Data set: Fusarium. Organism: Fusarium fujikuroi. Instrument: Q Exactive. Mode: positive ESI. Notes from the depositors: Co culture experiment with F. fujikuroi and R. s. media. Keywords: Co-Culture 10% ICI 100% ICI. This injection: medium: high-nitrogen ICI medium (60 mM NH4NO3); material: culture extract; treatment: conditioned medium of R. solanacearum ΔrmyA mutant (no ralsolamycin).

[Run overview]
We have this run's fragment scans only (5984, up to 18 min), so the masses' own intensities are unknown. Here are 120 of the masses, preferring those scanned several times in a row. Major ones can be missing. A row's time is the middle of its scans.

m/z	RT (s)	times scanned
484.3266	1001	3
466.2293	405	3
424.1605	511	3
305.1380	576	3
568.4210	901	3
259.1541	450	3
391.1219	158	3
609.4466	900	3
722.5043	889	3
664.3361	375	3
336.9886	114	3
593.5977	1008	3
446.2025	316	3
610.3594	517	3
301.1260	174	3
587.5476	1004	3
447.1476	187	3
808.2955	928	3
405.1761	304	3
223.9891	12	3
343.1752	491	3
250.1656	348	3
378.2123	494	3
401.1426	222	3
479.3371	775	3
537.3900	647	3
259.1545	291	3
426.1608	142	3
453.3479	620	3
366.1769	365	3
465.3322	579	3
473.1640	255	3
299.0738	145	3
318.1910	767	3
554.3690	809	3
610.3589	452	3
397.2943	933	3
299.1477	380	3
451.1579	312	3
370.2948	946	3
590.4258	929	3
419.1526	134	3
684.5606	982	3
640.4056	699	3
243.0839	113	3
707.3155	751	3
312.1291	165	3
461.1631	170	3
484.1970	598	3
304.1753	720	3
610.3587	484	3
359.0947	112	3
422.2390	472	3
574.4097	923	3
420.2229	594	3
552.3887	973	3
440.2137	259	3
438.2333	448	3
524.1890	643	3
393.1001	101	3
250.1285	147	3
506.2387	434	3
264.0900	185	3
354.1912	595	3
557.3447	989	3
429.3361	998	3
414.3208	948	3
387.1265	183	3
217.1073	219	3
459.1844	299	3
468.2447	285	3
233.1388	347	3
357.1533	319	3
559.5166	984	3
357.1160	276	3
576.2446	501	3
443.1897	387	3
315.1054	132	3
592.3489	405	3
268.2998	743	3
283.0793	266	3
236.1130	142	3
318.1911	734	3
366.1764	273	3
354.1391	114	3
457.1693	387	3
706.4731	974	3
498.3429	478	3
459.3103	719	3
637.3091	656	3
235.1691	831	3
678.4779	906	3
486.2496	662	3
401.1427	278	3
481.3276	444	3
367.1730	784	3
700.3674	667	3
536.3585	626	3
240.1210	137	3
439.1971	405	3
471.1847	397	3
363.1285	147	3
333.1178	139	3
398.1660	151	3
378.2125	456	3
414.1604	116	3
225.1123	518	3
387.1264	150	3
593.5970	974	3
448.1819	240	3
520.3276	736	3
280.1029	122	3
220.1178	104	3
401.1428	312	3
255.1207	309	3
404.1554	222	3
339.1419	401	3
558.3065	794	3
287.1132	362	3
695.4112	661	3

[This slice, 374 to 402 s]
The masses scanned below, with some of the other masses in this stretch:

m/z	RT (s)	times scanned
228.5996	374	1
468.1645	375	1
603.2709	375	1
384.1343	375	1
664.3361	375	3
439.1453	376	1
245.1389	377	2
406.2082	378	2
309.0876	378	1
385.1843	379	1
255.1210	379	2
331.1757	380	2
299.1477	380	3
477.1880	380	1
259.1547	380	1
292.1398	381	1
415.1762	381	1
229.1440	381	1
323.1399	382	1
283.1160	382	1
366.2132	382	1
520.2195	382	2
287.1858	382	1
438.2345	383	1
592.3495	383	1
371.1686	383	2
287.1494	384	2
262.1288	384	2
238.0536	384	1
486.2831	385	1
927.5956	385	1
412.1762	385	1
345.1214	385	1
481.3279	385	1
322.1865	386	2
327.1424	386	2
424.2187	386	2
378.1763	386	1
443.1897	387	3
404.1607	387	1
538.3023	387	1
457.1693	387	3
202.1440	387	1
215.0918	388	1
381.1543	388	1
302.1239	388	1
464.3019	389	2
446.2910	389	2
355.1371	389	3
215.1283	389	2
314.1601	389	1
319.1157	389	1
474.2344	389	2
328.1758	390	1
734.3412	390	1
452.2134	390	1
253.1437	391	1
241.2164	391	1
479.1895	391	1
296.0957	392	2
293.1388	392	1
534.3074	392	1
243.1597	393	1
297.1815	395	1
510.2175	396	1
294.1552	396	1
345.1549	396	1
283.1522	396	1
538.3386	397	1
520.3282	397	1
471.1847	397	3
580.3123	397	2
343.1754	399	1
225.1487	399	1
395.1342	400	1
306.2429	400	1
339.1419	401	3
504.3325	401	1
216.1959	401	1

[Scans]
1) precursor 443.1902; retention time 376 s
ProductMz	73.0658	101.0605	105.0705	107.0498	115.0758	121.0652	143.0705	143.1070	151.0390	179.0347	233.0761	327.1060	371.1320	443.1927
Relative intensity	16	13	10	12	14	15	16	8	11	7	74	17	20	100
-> Low-mass fragments fit 107.0498 C7H7O+, 105.0705 C8H9+, 101.0605 C5H9O2+, 73.0658 C4H9O+.

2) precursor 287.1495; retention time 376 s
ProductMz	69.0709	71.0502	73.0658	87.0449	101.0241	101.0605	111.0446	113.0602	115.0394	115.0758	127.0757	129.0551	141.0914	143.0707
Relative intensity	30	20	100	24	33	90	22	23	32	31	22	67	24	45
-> Tentative composition C14H23O6+. This ion alone may not settle the call.
Peak assignments:
69.0709 C5H9+
71.0502 C4H7O+
73.0658 C4H9O+
87.0449 C4H7O2+
101.0241 C4H5O3+ (loss of C10H18O3)
101.0605 C5H9O2+ (loss of C9H14O4)
111.0446 C6H7O2+ (loss of C8H16O4)
113.0602 C6H9O2+ (loss of C8H14O4)
115.0394 C5H7O3+ (loss of C9H16O3)
115.0758 C6H11O2+ (loss of C8H12O4)
127.0757 C7H11O2+ (loss of C7H12O4)
129.0551 C6H9O3+ (loss of C8H14O3)
141.0914 C8H13O2+ (loss of C6H10O4)

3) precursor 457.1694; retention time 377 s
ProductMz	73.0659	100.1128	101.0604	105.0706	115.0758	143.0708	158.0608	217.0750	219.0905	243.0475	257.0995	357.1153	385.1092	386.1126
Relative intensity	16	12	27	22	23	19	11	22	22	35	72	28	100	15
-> Low-mass fragments fit 105.0706 C8H9+, 101.0604 C5H9O2+, 100.1128 C6H14N+, 73.0659 C4H9O+.

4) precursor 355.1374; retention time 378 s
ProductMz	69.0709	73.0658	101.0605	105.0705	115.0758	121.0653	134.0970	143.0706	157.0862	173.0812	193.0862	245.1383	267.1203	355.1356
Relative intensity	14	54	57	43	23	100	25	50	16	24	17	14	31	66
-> Neutral losses: C6H10O5 to 193.0862. Low-mass fragments fit 134.0970 C9H12N+, 105.0705 C8H9+, 101.0605 C5H9O2+, 73.0658 C4H9O+, 69.0709 C5H9+.

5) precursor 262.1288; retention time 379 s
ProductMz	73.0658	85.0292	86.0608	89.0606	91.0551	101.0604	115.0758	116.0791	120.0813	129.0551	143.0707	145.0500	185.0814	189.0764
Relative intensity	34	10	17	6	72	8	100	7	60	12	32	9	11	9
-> Tentative formulas, best first: C11H20NO6+ 0.88. Assuming C11H20NO6+: fragments: 189.0764 C8H13O5+, 185.0814 C9H13O4+, 145.0500 C6H9O4+, 129.0551 C6H9O3+, 120.0813 C8H10N+, 115.0758 C6H11O2+, 101.0604 C5H9O2+, 91.0551 C7H7+, 89.0606 C4H9O2+, 86.0608 C4H8NO+, 85.0292 C4H5O2+, 73.0658 C4H9O+.

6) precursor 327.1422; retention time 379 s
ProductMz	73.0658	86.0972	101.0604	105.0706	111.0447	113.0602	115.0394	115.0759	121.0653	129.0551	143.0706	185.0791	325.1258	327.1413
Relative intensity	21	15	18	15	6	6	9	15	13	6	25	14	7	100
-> Low-mass fragments fit 115.0394 C5H7O3+, 105.0706 C8H9+, 101.0604 C5H9O2+, 86.0972 C5H12N+, 73.0658 C4H9O+. Often a marker: 86.0972 (leucine or isoleucine immonium); isomers are possible.

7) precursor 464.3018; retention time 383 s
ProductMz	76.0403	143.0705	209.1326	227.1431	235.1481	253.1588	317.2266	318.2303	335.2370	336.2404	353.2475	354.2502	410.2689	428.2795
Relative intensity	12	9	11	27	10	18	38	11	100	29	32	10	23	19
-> Tentatively 7-oxo-glycodeoxycholate, CC(CCC(=O)NCC(=O)O)C1CCC2C3C(=O)CC4CC(O)CCC4(C)C3CC(O)C12C (C26H41NO6, [M+H]+). Likely class: Steroids and steroid derivatives.
Peak assignments:
76.0403 C2H6NO2+
209.1326 C16H17+
227.1431 C16H19O+
235.1481 C18H19+
253.1588 C18H21O+
317.2266 C24H29+
335.2370 C24H31O+
353.2475 C24H33O2+
410.2689 C26H36NO3+ (loss of 3 H2O)
428.2795 C26H38NO4+ (loss of 2 H2O)
Chance of each structure for C26H41NO6 [M+H]+:
7-oxo-glycodeoxycholate, CC(CCC(=O)NCC(=O)O)C1CCC2C3C(=O)CC4CC(O)CCC4(C)C3CC(O)C12C (55%)
none of these (45%)

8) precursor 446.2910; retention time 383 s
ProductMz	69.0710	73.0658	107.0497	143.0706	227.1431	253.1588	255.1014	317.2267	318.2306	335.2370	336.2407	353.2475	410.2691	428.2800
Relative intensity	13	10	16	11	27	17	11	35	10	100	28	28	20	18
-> Elutes with scan 7, and the two masses fit one molecule, C26H41NO6, as [M+H]+ there and [M+H-H2O]+ here. That would make the ion C26H40NO5+.
Peak assignments:
69.0710 C5H9+
73.0658 C4H9O+
107.0497 C7H7O+
227.1431 C16H19O+
253.1588 C18H21O+ (loss of C8H19NO4)
317.2267 C24H29+
335.2370 C24H31O+
353.2475 C24H33O2+ (loss of C2H7NO3)
410.2691 C26H36NO3+ (loss of 2 H2O)
428.2800 C26H38NO4+ (loss of H2O)

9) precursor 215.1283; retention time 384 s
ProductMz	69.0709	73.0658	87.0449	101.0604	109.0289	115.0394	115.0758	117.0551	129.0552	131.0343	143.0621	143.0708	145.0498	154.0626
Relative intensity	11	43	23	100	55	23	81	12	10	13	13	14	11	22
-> Tentative composition C11H19O4+. This spectrum alone may not be enough to confirm it.
Peak assignments:
69.0709 C5H9+ (loss of C6H10O4)
73.0658 C4H9O+ (loss of C7H10O3)
87.0449 C4H7O2+ (loss of C7H12O2)
101.0604 C5H9O2+ (loss of C6H10O2)
109.0289 C6H5O2+
115.0394 C5H7O3+ (loss of C6H12O)
115.0758 C6H11O2+ (loss of C5H8O2)
117.0551 C5H9O3+ (loss of C6H10O)
129.0552 C6H9O3+ (loss of C5H10O)
131.0343 C5H7O4+ (loss of C6H12)
145.0498 C6H9O4+ (loss of C5H10)
154.0626 C8H10O3+•

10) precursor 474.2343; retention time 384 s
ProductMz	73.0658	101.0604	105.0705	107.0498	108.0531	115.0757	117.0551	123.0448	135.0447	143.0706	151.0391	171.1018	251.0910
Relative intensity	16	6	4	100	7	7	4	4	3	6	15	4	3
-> Tentative formulas, best first: C22H36NO10+ 0.62. The first would be C22H32O10 as [M+NH4]+. Assuming C22H36NO10+: assigned product ions: 151.0391 C8H7O3+, 115.0757 C6H11O2+, 107.0498 C7H7O+, 101.0604 C5H9O2+, 73.0658 C4H9O+.

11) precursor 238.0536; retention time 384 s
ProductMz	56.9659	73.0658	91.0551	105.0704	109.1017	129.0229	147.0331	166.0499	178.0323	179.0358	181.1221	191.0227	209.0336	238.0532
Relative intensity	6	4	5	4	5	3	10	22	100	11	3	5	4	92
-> Neutral losses: C2H4O2 to 178.0323. Tentative formulas, best first: C11H12NO3S+ 0.78. The first would be C11H11NO3S as [M+H]+. Assuming C11H12NO3S+: peaks explained: 178.0323 C9H8NOS+, 166.0499 C8H8NO3+, 105.0704 C8H9+, 91.0551 C7H7+.

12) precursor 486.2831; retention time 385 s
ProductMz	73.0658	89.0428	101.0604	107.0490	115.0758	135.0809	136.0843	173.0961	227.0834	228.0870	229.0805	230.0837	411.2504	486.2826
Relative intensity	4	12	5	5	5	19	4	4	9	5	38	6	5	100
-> Comes out with scan 7, and the two masses fit one molecule, C26H41NO6, as [M+H]+ there and [M+Na]+ here. So this ion is probably C26H41NNaO6+.
Peak assignments:
73.0658 C4H9O+
101.0604 C5H9O2+
107.0490 C7H7O+
115.0758 C6H11O2+
135.0809 C9H11O+
173.0961 C12H13O+
228.0870 C10H14NO5+
411.2504 C24H36NaO4+ (loss of C2H5NO2)
486.2826 precursor

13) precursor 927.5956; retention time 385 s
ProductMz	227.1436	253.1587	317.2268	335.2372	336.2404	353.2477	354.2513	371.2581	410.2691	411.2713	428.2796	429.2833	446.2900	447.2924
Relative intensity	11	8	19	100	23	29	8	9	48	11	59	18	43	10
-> Comes out with scan 7, and together they fit one molecule, C26H41NO6, as [M+H]+ there and [2M+H]+ here. So this ion is probably C52H83N2O12+.
Peak assignments:
227.1436 C16H19O+
253.1587 C18H21O+
317.2268 C24H29+
335.2372 C24H31O+
353.2477 C24H33O2+
371.2581 C24H35O3+
410.2691 C26H36NO3+
428.2796 C26H38NO4+
446.2900 C26H40NO5+

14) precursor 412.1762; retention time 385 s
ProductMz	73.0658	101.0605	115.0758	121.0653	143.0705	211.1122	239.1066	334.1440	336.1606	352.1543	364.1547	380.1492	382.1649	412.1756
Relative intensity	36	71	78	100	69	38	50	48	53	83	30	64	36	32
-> Reads as calcium adduct ion (CaC16H35NO6Cl+).

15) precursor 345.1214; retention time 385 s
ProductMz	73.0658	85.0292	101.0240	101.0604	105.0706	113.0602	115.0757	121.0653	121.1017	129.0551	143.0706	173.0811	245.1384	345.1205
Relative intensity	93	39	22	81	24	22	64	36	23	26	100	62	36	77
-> Low-mass fragments fit 121.1017 C9H13+, 105.0706 C8H9+, 101.0604 C5H9O2+, 101.0240 C4H5O3+, 85.0292 C4H5O2+, 73.0658 C4H9O+. Tentative formulas, best first: C12H27O7P2+ 0.14; C12H25O9S+ 0.12.

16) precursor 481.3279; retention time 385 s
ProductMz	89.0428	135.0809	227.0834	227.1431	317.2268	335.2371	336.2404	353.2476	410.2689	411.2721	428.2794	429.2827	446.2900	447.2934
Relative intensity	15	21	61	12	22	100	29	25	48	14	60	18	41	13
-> Appears at about the same time as scan 7, and the two masses fit one molecule, C26H41NO6, as [M+H]+ there and [M+NH4]+ here. That would make the ion C26H45N2O6+.
Peak assignments:
135.0809 C9H11O+
227.0834 C13H11N2O2+
227.1431 C16H19O+
317.2268 C24H29+
335.2371 C24H31O+
353.2476 C24H33O2+
410.2689 C26H36NO3+
428.2794 C26H38NO4+ (loss of 2 H2O + NH3)
446.2900 C26H40NO5+ (loss of H2O + NH3)
Chance of each structure for C26H41NO6 [M+NH4]+:
7-oxo-glycodeoxycholate, CC(CCC(=O)NCC(=O)O)C1CCC2C3C(=O)CC4CC(O)CCC4(C)C3CC(O)C12C (60%)
none of these (40%)

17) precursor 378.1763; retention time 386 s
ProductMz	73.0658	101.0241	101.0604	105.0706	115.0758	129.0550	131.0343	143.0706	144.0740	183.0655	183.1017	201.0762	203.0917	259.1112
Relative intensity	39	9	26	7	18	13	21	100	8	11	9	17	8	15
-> Tentative composition C16H28NO9+.
Peak assignments:
73.0658 C4H9O+
101.0241 C4H5O3+
101.0604 C5H9O2+
105.0706 C8H9+
115.0758 C6H11O2+
129.0550 C6H9O3+
131.0343 C5H7O4+
183.0655 C9H11O4+ (loss of C7H17NO5)
183.1017 C10H15O3+ (loss of C6H13NO6)
201.0762 C9H13O5+ (loss of C7H15NO4)
203.0917 C9H15O5+ (loss of C7H13NO4)

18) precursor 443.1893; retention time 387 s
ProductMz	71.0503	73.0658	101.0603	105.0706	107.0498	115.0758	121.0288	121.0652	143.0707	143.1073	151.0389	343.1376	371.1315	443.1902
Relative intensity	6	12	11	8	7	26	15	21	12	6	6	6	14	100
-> Low-mass fragments fit 105.0706 C8H9+, 73.0658 C4H9O+, 71.0503 C4H7O+. Tentative formulas, best first: C19H32NaO10+ 0.19; C25H31O5S+ 0.12.

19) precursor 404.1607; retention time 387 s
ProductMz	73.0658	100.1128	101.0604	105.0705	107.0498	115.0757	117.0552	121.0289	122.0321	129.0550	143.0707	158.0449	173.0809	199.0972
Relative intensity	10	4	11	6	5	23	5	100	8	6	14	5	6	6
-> Low-mass fragments fit 105.0705 C8H9+, 101.0604 C5H9O2+, 73.0658 C4H9O+. Tentative formulas, best first: C23H22N3O4+ 0.47.

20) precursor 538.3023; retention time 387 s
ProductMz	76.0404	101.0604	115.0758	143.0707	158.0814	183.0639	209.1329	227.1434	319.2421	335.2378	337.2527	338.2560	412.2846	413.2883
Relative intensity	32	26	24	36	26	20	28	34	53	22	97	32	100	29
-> Low-mass fragments fit 101.0604 C5H9O2+, 76.0404 C2H6NO2+.

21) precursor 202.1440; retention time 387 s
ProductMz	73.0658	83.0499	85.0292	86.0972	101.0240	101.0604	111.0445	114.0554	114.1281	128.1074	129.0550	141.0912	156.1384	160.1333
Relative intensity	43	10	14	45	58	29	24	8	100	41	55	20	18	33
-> Ion C10H20NO3+, likely [M+H]+ of C10H19NO3; structure open. Likely class: Carboxylic acids and derivatives.
Peak assignments:
73.0658 C4H9O+ (loss of C6H11NO2)
83.0499 C5H7O+ (loss of C5H13NO2)
85.0292 C4H5O2+ (loss of C6H15NO)
86.0972 C5H12N+ (loss of C5H8O3)
101.0240 C4H5O3+ (loss of C6H15N)
101.0604 C5H9O2+ (loss of C5H11NO)
111.0445 C6H7O2+
114.0554 C5H8NO2+ (loss of C5H12O)
114.1281 C7H16N+ (loss of C3H4O3)
128.1074 C7H14NO+ (loss of C3H6O2)
129.0550 C6H9O3+ (loss of C4H11N)
141.0912 C8H13O2+ (loss of C2H7NO)
156.1384 C9H18NO+ (loss of CH2O2)
160.1333 C8H18NO2+ (loss of C2H2O)
Chance of each structure for C10H19NO3 [M+H]+:
N-Acetylaminooctanoic acid, CCCCCCC(NC(C)=O)C(=O)O (16%)
none of these (84%)

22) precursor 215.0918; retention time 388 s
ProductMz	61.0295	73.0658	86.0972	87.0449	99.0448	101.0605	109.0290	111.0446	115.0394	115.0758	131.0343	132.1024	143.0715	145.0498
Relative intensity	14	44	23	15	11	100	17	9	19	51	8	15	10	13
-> Low-mass fragments fit 115.0394 C5H7O3+, 101.0605 C5H9O2+, 99.0448 C5H7O2+, 87.0449 C4H7O2+, 73.0658 C4H9O+, 61.0295 C2H5O2+.

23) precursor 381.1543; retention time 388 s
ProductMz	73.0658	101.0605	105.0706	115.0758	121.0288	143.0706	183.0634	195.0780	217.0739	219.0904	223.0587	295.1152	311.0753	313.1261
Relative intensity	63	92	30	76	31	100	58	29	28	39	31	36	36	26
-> Low-mass fragments fit 105.0706 C8H9+, 101.0605 C5H9O2+, 73.0658 C4H9O+.

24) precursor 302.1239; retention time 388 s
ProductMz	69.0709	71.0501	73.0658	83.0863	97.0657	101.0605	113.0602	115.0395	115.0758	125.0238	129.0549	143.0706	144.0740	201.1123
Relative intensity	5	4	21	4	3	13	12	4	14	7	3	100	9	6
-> Tentative formulas, best first: C13H20NO7+ 0.78. The first would be C13H16O7 as [M+NH4]+. Assuming C13H20NO7+: assigned ions: 201.1123 C10H17O4+, 125.0238 C6H5O3+, 115.0758 C6H11O2+, 113.0602 C6H9O2+, 101.0605 C5H9O2+, 83.0863 C6H11+, 73.0658 C4H9O+, 69.0709 C5H9+.

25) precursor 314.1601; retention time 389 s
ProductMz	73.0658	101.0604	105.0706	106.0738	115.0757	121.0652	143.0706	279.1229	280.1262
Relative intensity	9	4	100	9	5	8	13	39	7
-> Tentative formulas, best first: C15H24NO6+ 0.57. Assuming C15H24NO6+: fragment formulas: 279.1229 C15H19O5+, 121.0652 C8H9O+, 115.0757 C6H11O2+, 105.0706 C8H9+, 101.0604 C5H9O2+, 73.0658 C4H9O+.

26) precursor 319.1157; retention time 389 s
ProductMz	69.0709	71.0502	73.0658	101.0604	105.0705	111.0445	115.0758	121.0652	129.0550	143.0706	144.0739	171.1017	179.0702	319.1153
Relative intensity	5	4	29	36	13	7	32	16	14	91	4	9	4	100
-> Low-mass fragments fit 105.0705 C8H9+, 101.0604 C5H9O2+, 73.0658 C4H9O+, 69.0709 C5H9+. Tentative formulas, best first: C17H19O6+ 0.31.

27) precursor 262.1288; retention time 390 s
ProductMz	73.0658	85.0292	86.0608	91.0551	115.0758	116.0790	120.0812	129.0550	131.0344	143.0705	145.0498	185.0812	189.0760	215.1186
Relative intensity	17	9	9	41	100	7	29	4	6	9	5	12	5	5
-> Tentative composition C11H20NO6+. This scan alone may not settle the call.
Peak assignments:
73.0658 C4H9O+ (loss of C7H11NO5)
85.0292 C4H5O2+ (loss of C7H15NO4)
91.0551 C7H7+
115.0758 C6H11O2+ (loss of C5H9NO4)
129.0550 C6H9O3+ (loss of C5H11NO3)
131.0344 C5H7O4+ (loss of C6H13NO2)
145.0498 C6H9O4+ (loss of C5H11NO2)
185.0812 C9H13O4+ (loss of C2H7NO2)
189.0760 C8H13O5+ (loss of C3H7NO)

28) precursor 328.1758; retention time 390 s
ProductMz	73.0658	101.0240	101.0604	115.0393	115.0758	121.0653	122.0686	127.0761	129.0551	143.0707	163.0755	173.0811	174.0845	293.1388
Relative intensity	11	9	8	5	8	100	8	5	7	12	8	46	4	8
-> Tentative formulas, best first: C16H26NO6+ 0.70. Assuming C16H26NO6+: peaks explained: 293.1388 C16H21O5+, 173.0811 C8H13O4+, 163.0755 C10H11O2+, 129.0551 C6H9O3+, 127.0761 C7H11O2+, 121.0653 C8H9O+, 115.0758 C6H11O2+, 115.0393 C5H7O3+, 101.0604 C5H9O2+, 101.0240 C4H5O3+, 73.0658 C4H9O+.

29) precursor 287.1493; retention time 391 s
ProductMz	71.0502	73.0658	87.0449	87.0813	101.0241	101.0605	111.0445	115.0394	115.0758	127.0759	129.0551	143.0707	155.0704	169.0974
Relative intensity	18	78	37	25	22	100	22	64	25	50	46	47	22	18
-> Tentative composition C14H23O6+. This spectrum alone may not be enough to confirm it.
Peak assignments:
71.0502 C4H7O+
73.0658 C4H9O+
87.0449 C4H7O2+
87.0813 C5H11O+
101.0241 C4H5O3+ (loss of C10H18O3)
101.0605 C5H9O2+ (loss of C9H14O4)
111.0445 C6H7O2+ (loss of C8H16O4)
115.0394 C5H7O3+ (loss of C9H16O3)
115.0758 C6H11O2+ (loss of C8H12O4)
127.0759 C7H11O2+ (loss of C7H12O4)
129.0551 C6H9O3+ (loss of C8H14O3)
155.0704 C8H11O3+ (loss of C6H12O3)
Chance of each structure for C14H22O6 [M+H]+:
C=C(C)C(=O)OCCOCCOCCOC(=O)C(=C)C (29%)
none of these (71%)

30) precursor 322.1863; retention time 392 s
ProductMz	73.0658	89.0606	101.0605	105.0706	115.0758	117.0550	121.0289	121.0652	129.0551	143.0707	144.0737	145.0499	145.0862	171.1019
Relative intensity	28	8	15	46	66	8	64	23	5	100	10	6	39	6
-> Ion C14H28NO7+, likely [M+NH4]+ of C14H24O7; structure open.
Peak assignments:
73.0658 C4H9O+
89.0606 C4H9O2+
101.0605 C5H9O2+
105.0706 C8H9+
115.0758 C6H11O2+
117.0550 C5H9O3+
121.0289 C7H5O2+
121.0652 C8H9O+
129.0551 C6H9O3+ (loss of C8H19NO4)
145.0499 C6H9O4+ (loss of C8H19NO3)
145.0862 C7H13O3+ (loss of C7H15NO4)
171.1019 C9H15O3+ (loss of C5H13NO4)

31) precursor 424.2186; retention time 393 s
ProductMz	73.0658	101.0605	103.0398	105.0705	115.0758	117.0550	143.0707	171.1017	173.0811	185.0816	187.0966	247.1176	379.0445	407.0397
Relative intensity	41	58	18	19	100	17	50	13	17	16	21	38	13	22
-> Low-mass fragments fit 117.0550 C5H9O3+, 105.0705 C8H9+, 103.0398 C4H7O3+, 101.0605 C5H9O2+, 73.0658 C4H9O+. Tentative formulas, best first: C18H34NO10+ 0.31.

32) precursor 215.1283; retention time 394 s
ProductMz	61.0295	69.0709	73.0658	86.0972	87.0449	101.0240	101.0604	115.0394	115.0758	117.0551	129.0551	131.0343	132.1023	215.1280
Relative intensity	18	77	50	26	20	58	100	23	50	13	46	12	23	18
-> Neutral losses: C6H10O4 to 69.0709. Low-mass fragments fit 117.0551 C5H9O3+, 115.0394 C5H7O3+, 101.0604 C5H9O2+, 101.0240 C4H5O3+, 87.0449 C4H7O2+, 86.0972 C5H12N+, 73.0658 C4H9O+, 69.0709 C5H9+, 61.0295 C2H5O2+. Often a marker: 86.0972 (leucine or isoleucine immonium); isomers are possible.

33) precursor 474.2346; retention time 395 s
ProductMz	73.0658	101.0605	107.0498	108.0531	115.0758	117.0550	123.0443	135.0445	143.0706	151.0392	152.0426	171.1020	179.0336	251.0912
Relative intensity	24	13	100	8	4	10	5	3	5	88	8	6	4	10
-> Low-mass fragments fit 117.0550 C5H9O3+, 101.0605 C5H9O2+, 73.0658 C4H9O+. Tentative formulas, best first: C22H36NO10+ 0.36.

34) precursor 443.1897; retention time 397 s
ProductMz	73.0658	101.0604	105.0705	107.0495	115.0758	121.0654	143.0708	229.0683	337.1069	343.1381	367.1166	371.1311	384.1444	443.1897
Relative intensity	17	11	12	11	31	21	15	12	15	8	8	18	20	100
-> Low-mass fragments fit 105.0705 C8H9+, 101.0604 C5H9O2+, 73.0658 C4H9O+.

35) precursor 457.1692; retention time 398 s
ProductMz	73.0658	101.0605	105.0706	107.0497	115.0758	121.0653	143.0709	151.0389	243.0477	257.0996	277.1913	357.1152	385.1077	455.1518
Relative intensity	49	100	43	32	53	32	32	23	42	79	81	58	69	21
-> Low-mass fragments fit 105.0706 C8H9+, 101.0605 C5H9O2+, 73.0658 C4H9O+.

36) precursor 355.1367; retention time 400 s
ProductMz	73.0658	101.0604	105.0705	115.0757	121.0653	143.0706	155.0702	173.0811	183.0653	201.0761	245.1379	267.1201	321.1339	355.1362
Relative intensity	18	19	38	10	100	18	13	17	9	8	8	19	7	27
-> Ion C15H24NaO8+, likely [M+Na]+ of C15H24O8; structure open. This ion alone may not settle the call.
Peak assignments:
73.0658 C4H9O+
101.0604 C5H9O2+
105.0705 C8H9+
115.0757 C6H11O2+
121.0653 C8H9O+
155.0702 C8H11O3+
173.0811 C8H13O4+ (loss of C7H11NaO4)
183.0653 C9H11O4+ (loss of C6H13NaO4)
201.0761 C9H13O5+ (loss of C6H11NaO3)
267.1201 C12H20NaO5+ (loss of C3H4O3)
355.1362 precursor

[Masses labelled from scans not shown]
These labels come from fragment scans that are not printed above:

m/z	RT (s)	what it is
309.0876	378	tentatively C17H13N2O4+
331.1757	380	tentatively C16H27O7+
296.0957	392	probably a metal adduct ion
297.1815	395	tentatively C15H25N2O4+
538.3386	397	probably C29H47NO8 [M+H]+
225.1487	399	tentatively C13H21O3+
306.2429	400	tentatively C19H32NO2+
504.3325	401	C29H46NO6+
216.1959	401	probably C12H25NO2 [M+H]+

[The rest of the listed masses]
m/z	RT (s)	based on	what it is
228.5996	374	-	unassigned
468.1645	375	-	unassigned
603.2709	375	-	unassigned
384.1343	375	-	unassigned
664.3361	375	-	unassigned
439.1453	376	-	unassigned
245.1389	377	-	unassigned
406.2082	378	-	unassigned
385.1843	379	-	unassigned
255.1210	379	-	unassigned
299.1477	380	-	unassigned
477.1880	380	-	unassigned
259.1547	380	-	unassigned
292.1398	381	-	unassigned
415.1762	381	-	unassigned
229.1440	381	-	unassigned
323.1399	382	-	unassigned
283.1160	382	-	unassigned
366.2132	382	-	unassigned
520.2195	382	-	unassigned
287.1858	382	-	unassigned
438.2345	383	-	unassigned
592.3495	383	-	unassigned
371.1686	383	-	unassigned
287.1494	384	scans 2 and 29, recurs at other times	tentatively C14H23O6+ (perhaps background, or a peak's tail)
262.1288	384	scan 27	tentatively C11H20NO6+
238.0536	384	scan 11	unassigned
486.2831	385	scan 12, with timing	probably [M+Na]+ of the molecule that gives 464.3019 (tentatively 7-oxo-glycodeoxycholate)
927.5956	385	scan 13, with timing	probably [2M+H]+ of the molecule that gives 464.3019 (tentatively 7-oxo-glycodeoxycholate)
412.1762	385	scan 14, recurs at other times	probably a calcium adduct ion (perhaps background, or a peak's tail)
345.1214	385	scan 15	unassigned
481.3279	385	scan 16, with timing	probably [M+NH4]+ of the molecule that gives 464.3019 (tentatively 7-oxo-glycodeoxycholate)
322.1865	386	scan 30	probably C14H24O7 [M+NH4]+
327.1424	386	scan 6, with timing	probably [M+Na]+ of the molecule that gives 322.1865 (C14H24O7)
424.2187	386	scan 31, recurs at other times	unassigned (perhaps background, or a peak's tail)
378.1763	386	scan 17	tentatively C16H28NO9+
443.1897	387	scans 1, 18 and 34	unassigned
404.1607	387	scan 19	unassigned
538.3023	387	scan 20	unassigned
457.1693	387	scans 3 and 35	unassigned
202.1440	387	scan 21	probably C10H19NO3 [M+H]+
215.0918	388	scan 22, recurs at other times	unassigned (perhaps background, or a peak's tail)
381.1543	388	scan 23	unassigned
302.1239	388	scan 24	unassigned
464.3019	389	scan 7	tentatively 7-oxo-glycodeoxycholate, C26H41NO6 [M+H]+
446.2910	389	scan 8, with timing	probably [M+H-H2O]+ of the molecule that gives 464.3019 (tentatively 7-oxo-glycodeoxycholate)
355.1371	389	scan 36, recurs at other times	probably C15H24O8 [M+Na]+ (perhaps background, or a peak's tail)
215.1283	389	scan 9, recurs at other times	tentatively C11H19O4+ (perhaps background, or a peak's tail)
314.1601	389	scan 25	unassigned
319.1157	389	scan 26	unassigned
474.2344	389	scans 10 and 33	unassigned
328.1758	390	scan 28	unassigned
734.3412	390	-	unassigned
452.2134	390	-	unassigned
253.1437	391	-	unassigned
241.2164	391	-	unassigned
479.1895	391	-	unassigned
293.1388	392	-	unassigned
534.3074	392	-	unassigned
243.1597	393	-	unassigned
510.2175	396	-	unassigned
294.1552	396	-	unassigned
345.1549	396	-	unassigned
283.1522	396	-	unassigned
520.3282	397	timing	probably [M+H-H2O]+ of the molecule that gives 538.3386 (C29H47NO8)
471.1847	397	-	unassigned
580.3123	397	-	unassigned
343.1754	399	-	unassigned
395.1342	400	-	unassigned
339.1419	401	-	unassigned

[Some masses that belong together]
- At 386 s, 2 masses probably come from one molecule, C14H24O7: 322.1865 [M+NH4]+ and 327.1424 [M+Na]+.
- At 389 s, 5 masses probably come from one molecule, tentatively 7-oxo-glycodeoxycholate (C26H41NO6): 464.3019 [M+H]+, 486.2831 [M+Na]+, 481.3279 [M+NH4]+, 446.2910 [M+H-H2O]+ and 927.5956 [2M+H]+.
- At 397 s, 2 masses probably come from one molecule, C29H47NO8: 538.3386 [M+H]+ and 520.3282 [M+H-H2O]+.